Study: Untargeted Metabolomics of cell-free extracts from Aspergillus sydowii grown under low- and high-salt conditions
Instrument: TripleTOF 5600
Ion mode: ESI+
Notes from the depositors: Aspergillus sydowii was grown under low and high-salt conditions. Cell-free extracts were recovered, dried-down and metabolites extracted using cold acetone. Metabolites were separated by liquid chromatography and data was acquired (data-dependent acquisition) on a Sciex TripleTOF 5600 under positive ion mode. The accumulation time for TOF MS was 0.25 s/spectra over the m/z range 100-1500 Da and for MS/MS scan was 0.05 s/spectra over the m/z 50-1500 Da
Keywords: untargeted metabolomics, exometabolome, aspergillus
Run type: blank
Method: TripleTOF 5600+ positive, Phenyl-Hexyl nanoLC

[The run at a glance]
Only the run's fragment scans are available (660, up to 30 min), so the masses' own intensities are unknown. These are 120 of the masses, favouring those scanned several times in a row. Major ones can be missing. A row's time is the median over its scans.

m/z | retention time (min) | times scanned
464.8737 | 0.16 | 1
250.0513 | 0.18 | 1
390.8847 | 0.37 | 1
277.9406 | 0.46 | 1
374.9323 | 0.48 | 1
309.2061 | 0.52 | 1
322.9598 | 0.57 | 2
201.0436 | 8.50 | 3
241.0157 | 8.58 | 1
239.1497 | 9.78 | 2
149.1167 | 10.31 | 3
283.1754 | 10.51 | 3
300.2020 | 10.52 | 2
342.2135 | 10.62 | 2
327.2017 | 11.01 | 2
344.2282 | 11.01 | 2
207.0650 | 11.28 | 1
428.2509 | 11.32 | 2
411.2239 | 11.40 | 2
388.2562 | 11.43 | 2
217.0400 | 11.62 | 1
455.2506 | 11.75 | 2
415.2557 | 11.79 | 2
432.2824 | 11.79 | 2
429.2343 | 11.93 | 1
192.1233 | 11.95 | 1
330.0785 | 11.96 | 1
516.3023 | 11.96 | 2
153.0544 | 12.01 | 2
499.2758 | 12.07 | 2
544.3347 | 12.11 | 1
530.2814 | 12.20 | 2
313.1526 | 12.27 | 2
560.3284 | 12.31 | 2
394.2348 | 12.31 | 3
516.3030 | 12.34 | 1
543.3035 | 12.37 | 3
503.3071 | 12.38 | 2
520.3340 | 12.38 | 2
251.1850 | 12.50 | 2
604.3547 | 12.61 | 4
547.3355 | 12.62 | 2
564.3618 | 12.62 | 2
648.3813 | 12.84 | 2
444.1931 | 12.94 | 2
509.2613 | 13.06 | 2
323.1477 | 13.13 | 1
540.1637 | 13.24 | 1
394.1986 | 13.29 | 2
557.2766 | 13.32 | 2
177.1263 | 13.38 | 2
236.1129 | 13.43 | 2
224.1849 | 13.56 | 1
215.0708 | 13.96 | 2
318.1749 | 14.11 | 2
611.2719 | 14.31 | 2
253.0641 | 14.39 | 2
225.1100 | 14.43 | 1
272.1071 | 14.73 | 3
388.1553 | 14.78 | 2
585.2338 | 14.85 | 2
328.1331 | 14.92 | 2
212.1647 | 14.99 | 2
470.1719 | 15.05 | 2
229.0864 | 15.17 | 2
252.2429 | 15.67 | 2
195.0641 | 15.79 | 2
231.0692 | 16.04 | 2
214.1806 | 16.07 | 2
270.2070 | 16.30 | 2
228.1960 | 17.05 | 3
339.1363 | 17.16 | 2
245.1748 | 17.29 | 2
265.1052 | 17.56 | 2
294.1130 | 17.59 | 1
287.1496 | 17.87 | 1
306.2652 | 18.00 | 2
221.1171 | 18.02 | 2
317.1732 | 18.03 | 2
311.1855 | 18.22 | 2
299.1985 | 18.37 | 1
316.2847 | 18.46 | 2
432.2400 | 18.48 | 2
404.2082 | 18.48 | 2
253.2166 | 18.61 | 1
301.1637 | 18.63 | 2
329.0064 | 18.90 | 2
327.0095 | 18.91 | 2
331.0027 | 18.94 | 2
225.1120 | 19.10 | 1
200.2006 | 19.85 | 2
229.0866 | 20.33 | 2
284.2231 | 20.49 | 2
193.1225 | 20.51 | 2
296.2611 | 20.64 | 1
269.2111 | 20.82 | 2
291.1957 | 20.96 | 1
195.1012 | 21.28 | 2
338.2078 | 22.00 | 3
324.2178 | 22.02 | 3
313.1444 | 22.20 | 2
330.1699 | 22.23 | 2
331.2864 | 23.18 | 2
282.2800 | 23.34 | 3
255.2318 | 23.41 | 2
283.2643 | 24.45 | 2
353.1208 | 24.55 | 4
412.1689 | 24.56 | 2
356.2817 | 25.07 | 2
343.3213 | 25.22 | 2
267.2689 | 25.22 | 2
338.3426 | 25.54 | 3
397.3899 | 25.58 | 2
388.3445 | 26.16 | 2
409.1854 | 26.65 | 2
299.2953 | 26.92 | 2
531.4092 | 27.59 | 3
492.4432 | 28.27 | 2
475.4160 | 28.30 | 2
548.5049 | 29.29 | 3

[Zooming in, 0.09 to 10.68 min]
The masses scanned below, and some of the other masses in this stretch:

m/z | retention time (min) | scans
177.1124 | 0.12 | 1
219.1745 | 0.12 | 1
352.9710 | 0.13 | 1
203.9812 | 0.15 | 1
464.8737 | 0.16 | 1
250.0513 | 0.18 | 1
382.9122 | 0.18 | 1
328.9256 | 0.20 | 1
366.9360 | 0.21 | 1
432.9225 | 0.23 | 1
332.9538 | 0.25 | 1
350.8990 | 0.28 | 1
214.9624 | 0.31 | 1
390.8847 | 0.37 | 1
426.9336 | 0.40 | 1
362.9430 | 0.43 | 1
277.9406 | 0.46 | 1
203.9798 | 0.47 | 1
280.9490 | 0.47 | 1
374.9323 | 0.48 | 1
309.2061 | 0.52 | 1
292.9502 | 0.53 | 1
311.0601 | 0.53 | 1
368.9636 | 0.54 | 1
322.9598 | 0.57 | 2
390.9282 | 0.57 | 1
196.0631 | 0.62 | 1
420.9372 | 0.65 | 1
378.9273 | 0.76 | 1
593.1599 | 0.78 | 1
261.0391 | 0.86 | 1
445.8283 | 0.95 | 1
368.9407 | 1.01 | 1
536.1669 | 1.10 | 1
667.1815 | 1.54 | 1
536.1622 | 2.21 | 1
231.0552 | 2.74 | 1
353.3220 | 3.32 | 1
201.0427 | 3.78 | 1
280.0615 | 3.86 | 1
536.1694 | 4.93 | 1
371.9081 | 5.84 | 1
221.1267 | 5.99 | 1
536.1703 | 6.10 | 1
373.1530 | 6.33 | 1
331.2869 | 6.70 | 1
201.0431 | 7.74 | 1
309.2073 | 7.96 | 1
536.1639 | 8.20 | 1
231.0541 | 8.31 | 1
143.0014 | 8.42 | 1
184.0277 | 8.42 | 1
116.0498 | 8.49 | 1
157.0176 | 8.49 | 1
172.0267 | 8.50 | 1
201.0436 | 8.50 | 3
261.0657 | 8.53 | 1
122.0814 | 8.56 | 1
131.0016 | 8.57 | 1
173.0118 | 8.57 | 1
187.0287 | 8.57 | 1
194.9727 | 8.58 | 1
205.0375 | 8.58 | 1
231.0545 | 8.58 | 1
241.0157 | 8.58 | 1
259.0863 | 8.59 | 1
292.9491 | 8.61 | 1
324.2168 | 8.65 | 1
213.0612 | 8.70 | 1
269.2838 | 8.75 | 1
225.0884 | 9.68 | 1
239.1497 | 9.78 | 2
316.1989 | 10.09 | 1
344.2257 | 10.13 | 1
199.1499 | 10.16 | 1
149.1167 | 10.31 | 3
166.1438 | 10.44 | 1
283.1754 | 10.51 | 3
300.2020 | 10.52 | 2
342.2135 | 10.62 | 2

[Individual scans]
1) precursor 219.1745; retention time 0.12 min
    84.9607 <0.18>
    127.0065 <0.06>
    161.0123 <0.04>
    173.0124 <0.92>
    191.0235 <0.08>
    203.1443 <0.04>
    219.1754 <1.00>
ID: Tentative composition C15H23O+. The call may need more than this one scan. Some main peaks are unassigned, so the spectrum may be mixed.

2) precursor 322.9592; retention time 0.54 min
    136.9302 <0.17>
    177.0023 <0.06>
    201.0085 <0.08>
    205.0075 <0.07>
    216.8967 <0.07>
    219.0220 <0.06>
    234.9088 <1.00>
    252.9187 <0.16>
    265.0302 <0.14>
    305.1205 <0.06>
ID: Reads as inorganic or metal-containing ion. Estimated probability 0.80.

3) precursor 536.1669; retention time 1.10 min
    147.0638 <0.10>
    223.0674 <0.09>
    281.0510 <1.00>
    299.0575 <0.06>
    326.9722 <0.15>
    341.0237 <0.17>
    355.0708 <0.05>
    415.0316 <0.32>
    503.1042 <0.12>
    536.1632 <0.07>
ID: Reads as siloxane background ion. Estimated probability 0.95.

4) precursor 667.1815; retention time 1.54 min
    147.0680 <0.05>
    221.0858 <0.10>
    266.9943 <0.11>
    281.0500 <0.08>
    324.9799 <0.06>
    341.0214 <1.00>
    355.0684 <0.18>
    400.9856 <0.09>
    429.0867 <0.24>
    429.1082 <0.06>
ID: Reads as siloxane background ion. Estimated probability 0.95.

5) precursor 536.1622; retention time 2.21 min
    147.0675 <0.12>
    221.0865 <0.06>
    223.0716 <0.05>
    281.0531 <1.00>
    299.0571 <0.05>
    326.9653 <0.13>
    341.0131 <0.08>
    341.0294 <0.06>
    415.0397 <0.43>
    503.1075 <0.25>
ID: Reads as siloxane background ion. Estimated probability 0.95.

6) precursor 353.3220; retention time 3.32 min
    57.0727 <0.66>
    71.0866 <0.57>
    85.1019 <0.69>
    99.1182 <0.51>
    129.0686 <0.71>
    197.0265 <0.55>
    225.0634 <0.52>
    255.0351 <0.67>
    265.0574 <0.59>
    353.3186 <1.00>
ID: Small ions: 99.1182 C7H15+, 85.1019 C6H13+, 71.0866 C5H11+.

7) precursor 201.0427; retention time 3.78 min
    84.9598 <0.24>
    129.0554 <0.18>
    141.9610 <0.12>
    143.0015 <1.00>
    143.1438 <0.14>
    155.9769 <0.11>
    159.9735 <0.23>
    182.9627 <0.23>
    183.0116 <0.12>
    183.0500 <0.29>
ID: Reads as metal adduct ion. Estimated probability 0.56.

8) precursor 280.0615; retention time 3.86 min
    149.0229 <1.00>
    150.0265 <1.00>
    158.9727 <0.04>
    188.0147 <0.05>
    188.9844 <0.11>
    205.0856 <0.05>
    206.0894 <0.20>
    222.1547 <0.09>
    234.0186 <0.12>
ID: Precursor loses C2H6O to 234.0186. Ranked ion formulas (unconfirmed): C8H14N3O6S+ 0.24.

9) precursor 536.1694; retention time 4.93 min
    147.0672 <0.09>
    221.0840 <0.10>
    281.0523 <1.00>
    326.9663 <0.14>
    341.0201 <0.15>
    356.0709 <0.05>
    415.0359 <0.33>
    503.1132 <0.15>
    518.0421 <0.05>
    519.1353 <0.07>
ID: Reads as siloxane background ion. Estimated probability 0.95.

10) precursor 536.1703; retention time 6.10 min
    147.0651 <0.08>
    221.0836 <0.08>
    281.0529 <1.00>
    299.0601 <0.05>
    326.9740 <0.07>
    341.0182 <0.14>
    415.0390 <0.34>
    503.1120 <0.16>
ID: Reads as siloxane background ion. Estimated probability 0.95.

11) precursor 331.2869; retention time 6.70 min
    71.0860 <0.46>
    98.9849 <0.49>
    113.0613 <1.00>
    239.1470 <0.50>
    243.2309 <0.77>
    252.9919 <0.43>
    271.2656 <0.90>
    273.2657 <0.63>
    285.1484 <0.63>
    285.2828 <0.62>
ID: Precursor loses CH2O2 to 285.2828, C2H4O2 to 271.2656. Small ions: 113.0613 C6H9O2+, 71.0860 C5H11+.

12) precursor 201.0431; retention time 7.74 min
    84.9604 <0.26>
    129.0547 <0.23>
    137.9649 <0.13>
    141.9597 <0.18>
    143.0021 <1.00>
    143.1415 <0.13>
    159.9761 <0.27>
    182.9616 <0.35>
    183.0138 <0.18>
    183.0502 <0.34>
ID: Reads as metal adduct ion. Estimated probability 0.56.

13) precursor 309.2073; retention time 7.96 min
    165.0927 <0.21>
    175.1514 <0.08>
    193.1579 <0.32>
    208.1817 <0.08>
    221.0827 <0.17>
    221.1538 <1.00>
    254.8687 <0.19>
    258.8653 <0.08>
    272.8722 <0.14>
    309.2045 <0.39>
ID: C18H29O4+; most likely C18H28O4 as [M+H]+. No structure assigned. Estimated probability 0.73.
Peak formulas, by exact mass: 309.2045 precursor | 221.1538 C14H21O2+ | 165.0927 C10H13O2+

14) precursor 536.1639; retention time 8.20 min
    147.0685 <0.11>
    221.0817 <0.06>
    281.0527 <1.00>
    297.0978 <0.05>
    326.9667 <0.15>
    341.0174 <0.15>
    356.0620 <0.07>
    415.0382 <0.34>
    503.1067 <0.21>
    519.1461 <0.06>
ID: Reads as siloxane background ion. Estimated probability 0.95.

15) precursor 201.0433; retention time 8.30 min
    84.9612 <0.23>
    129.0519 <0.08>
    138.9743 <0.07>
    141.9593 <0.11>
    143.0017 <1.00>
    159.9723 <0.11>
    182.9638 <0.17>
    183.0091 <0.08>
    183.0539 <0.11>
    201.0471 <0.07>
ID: Reads as metal adduct ion. Estimated probability 0.56.

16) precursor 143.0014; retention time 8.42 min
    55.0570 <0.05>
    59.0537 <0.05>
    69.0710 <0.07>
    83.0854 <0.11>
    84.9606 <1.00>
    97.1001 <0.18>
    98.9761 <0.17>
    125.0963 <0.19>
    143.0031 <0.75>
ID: Not annotated.

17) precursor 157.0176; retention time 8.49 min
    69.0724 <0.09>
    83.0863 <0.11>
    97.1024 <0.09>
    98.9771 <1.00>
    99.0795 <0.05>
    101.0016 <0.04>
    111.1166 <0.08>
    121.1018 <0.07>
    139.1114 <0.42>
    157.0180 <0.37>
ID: Unknown.

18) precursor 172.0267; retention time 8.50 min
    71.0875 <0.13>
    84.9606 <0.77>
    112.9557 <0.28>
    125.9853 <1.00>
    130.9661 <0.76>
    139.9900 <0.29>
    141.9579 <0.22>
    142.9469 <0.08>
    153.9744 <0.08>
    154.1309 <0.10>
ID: Precursor loses C2H6O to 125.9853.

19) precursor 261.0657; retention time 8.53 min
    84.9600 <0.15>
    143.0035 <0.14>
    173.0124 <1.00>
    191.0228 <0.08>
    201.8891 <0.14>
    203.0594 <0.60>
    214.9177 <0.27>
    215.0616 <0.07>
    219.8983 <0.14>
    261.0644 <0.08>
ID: Ranked ion formulas (unconfirmed): C8H13N4O4S+ 0.24.

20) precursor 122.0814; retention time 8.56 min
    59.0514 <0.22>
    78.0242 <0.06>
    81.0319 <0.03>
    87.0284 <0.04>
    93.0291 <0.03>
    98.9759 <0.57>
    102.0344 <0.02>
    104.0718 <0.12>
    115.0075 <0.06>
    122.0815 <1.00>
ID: Precursor loses H2O to 104.0718. Small ions: 104.0718 C4H10NO2+.

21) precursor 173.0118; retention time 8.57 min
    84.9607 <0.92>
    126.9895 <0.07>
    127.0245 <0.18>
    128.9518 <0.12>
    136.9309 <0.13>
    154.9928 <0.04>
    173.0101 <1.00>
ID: Reads as inorganic or metal-containing ion. Estimated probability 0.80.

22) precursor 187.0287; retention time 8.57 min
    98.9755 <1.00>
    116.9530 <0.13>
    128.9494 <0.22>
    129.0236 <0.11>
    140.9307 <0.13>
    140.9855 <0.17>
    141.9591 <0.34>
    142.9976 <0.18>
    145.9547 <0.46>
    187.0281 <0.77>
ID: Reads as inorganic or metal-containing ion. Estimated probability 0.80.

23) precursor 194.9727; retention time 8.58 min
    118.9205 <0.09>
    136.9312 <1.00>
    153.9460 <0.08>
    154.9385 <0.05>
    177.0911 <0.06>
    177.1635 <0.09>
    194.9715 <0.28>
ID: Reads as inorganic or metal-containing ion. Estimated probability 0.80.

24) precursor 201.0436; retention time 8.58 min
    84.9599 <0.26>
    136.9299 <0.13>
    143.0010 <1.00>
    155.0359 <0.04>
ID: Reads as metal adduct ion. Estimated probability 0.54.

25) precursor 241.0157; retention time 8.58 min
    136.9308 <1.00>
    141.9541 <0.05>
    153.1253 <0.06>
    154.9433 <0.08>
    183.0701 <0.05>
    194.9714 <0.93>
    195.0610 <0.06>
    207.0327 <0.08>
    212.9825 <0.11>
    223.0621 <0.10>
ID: Reads as inorganic or metal-containing ion. Estimated probability 0.80.

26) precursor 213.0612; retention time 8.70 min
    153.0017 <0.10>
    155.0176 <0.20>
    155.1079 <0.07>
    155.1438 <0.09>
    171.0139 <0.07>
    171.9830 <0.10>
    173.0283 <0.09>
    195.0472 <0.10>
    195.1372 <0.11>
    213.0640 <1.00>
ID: Precursor loses C3H6 to 171.0139.

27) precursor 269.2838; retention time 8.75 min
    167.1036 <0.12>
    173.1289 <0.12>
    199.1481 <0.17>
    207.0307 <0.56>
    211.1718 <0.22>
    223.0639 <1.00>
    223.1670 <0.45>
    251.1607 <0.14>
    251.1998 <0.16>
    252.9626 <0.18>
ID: Not annotated.

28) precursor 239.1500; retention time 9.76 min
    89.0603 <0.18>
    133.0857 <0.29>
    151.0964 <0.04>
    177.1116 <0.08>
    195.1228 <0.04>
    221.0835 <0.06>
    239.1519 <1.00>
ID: [M+H]+ of C10H22O6, probably pentaethylene glycol, OCCOCCOCCOCCOCCO. Estimated probability 0.87. Likely class: Organooxygen compounds.
Chance of each structure for C10H22O6 [M+H]+: pentaethylene glycol, OCCOCCOCCOCCOCCO 0.87 | something else 0.13
Peak formulas, by exact mass: 239.1519 precursor | 195.1228 C8H19O5+ | 177.1116 C8H17O4+ | 151.0964 C6H15O4+ | 133.0857 C6H13O3+ | 89.0603 C4H9O2+

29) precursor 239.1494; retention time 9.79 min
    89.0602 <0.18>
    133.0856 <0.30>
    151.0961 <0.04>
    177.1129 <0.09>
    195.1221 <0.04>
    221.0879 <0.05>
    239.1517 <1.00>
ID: [M+H]+ of C10H22O6, probably pentaethylene glycol, OCCOCCOCCOCCOCCO. Estimated probability 0.87. Likely class: Organooxygen compounds.
Chance of each structure for C10H22O6 [M+H]+: pentaethylene glycol, OCCOCCOCCOCCOCCO 0.87 | something else 0.13
Peak formulas, by exact mass: 239.1517 precursor | 195.1221 C8H19O5+ | 177.1129 C8H17O4+ | 151.0961 C6H15O4+ | 133.0856 C6H13O3+ | 89.0602 C4H9O2+

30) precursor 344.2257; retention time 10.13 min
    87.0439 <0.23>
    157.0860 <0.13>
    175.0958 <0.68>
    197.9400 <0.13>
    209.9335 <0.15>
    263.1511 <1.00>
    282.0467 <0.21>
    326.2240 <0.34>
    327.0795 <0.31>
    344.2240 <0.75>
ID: Small ions: 87.0439 C4H7O2+.

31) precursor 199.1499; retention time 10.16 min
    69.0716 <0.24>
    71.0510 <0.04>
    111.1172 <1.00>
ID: Ranked ion formulas (unconfirmed): C15H19+ 0.60. If C15H19+: fragments: 111.1172 C8H15+, 69.0716 C5H9+.

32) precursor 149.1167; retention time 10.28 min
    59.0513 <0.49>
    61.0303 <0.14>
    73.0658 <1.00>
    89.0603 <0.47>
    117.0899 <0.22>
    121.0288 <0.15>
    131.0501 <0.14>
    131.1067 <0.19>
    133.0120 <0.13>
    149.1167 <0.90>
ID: C7H17O3+; most likely C7H16O3 as [M+H]+. No structure assigned. This scan alone may not settle the call. Estimated probability 0.74.
Peak formulas, by exact mass: 149.1167 precursor | 131.1067 C7H15O2+ | 89.0603 C4H9O2+ | 73.0658 C4H9O+

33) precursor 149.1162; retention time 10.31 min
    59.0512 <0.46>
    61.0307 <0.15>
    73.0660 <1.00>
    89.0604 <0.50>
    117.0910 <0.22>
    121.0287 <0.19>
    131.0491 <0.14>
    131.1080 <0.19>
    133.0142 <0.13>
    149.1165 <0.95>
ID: C7H17O3+; most likely C7H16O3 as [M+H]+. No structure assigned. This scan alone may not settle the call. Estimated probability 0.70.
Peak formulas, by exact mass: 149.1165 precursor | 131.1080 C7H15O2+ | 117.0910 C6H13O2+ | 89.0604 C4H9O2+ | 73.0660 C4H9O+

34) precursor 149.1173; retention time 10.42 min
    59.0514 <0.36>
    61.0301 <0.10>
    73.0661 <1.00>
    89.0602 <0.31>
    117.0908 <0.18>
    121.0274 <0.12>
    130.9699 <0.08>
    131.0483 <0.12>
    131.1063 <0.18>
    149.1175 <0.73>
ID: C7H17O3+; most likely C7H16O3 as [M+H]+. No structure assigned. Estimated probability 0.88. Likely class: Organooxygen compounds.
Peak formulas, by exact mass: 149.1175 precursor | 131.1063 C7H15O2+ | 117.0908 C6H13O2+ | 89.0602 C4H9O2+ | 73.0661 C4H9O+ | 61.0301 C2H5O2+

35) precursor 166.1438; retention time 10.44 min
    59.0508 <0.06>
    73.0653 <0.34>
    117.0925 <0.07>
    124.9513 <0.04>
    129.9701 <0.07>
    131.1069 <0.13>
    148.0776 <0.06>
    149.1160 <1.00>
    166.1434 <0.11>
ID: Tentative composition C7H20NO3+. This ion alone may not settle the call.

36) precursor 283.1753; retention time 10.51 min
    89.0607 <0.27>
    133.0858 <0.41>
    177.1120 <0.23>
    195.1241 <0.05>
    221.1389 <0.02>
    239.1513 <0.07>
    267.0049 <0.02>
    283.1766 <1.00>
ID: Putatively Hexaethylene glycol (C12H26O7, [M+H]+): O(CCO)CCOCCOCCOCCOCCO. (Organooxygen compounds).
Peak formulas, by exact mass: 283.1766 precursor | 239.1513 C10H23O6+ | 195.1241 C8H19O5+ | 177.1120 C8H17O4+ | 133.0858 C6H13O3+ | 89.0607 C4H9O2+

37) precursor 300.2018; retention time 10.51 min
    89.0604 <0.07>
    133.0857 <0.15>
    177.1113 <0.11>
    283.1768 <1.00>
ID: Appears at about the same time as scan 36, and together they fit one molecule, C12H26O7, as [M+H]+ there and [M+NH4]+ here. Hexaethylene glycol, OCCOCCOCCOCCOCCOCCO; C12H26O7, [M+NH4]+. No standard was run. Estimated probability 0.95. Likely class: Organooxygen compounds.
Chance of each structure for C12H26O7 [M+NH4]+: Hexaethylene glycol, OCCOCCOCCOCCOCCOCCO 0.95 | something else 0.05
Peak formulas, by exact mass: 283.1768 C12H27O7+ | 133.0857 C6H13O3+ | 89.0604 C4H9O2+

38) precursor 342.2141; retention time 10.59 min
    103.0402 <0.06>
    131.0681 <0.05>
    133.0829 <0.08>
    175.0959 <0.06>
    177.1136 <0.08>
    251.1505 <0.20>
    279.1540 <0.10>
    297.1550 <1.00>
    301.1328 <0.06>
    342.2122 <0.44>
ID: C14H32NO8+; most likely C14H28O8 as [M+NH4]+. No structure assigned. This scan alone may not settle the call. Estimated probability 0.78.
Chance of each structure for C14H28O8 [M+NH4]+: CCOC(=O)COCCOCCOCCOCCOCCO 0.34 | something else 0.66
Peak formulas, by exact mass: 342.2122 precursor | 297.1550 C12H25O8+ | 251.1505 C11H23O6+ | 177.1136 C8H17O4+ | 175.0959 C8H15O4+ | 103.0402 C4H7O3+

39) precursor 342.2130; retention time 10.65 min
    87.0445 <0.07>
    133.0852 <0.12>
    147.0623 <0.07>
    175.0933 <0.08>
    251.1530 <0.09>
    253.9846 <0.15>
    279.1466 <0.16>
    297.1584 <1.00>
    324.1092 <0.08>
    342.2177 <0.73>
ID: Small ions: 87.0445 C4H7O2+. Ranked ion formulas (unconfirmed): C14H32NO8+ 0.23.

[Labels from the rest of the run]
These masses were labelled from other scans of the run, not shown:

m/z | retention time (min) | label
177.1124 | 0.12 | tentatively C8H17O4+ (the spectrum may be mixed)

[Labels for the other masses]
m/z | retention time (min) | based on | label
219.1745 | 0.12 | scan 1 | tentatively C15H23O+ (the spectrum may be mixed)
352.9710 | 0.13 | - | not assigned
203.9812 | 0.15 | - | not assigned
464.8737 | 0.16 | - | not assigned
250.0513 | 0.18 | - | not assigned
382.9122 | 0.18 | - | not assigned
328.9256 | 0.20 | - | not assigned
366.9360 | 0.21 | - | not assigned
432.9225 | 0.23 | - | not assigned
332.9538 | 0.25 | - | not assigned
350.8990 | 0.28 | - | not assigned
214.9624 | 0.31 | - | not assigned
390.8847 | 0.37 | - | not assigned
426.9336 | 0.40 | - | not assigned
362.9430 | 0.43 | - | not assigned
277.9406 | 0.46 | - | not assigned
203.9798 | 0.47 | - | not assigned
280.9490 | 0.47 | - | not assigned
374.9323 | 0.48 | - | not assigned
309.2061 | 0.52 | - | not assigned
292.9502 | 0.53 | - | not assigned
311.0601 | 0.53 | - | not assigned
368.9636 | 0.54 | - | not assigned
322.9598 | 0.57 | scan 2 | probably an inorganic or metal-containing ion
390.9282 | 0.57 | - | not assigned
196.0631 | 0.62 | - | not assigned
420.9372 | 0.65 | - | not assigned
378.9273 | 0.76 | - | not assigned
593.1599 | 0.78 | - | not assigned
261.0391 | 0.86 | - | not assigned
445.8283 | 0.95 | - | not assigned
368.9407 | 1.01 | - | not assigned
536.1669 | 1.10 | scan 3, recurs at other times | probably a siloxane background ion (perhaps background, or a peak's tail)
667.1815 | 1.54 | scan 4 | probably a siloxane background ion
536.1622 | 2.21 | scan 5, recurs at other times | probably a siloxane background ion (perhaps background, or a peak's tail)
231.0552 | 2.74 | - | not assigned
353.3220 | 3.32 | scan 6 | not assigned
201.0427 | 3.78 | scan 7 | probably a metal adduct ion
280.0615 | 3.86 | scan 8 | not assigned
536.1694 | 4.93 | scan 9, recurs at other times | probably a siloxane background ion (perhaps background, or a peak's tail)
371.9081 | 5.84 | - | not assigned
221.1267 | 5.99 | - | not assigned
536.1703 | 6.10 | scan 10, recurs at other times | probably a siloxane background ion (perhaps background, or a peak's tail)
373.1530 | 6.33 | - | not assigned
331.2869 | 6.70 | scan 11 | not assigned
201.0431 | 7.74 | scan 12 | probably a metal adduct ion
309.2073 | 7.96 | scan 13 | probably C18H28O4 [M+H]+
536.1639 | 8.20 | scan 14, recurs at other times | probably a siloxane background ion (perhaps background, or a peak's tail)
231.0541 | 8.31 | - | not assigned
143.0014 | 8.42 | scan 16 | not assigned
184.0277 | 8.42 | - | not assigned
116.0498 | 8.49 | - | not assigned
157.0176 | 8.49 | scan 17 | not assigned
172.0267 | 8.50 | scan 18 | not assigned
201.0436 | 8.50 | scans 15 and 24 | probably a metal adduct ion
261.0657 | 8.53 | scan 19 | not assigned
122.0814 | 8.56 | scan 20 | not assigned
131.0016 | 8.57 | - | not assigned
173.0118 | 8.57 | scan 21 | probably an inorganic or metal-containing ion
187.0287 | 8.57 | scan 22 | probably an inorganic or metal-containing ion
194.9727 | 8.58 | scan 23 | probably an inorganic or metal-containing ion
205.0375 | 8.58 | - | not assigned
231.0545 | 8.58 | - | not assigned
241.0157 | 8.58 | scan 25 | probably an inorganic or metal-containing ion
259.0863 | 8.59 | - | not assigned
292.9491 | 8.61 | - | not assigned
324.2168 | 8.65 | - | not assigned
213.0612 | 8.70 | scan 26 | not assigned
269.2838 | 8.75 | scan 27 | not assigned
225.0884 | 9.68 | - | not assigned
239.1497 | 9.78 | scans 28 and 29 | likely pentaethylene glycol, C10H22O6 [M+H]+, usually a lab contaminant
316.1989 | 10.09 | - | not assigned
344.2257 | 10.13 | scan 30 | not assigned
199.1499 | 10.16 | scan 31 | not assigned
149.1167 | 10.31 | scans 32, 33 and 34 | probably C7H16O3 [M+H]+
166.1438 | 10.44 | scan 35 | tentatively C7H20NO3+
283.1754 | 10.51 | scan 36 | putatively Hexaethylene glycol, C12H26O7 [M+H]+, usually a lab contaminant
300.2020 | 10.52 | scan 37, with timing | probably [M+NH4]+ of the molecule that gives 283.1754 (putatively Hexaethylene glycol), usually a lab contaminant
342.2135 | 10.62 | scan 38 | probably C14H28O8 [M+NH4]+

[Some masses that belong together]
- At 10.51 min, 2 masses probably come from one molecule, putatively Hexaethylene glycol (C12H26O7), usually a lab contaminant: 283.1754 [M+H]+ and 300.2020 [M+NH4]+.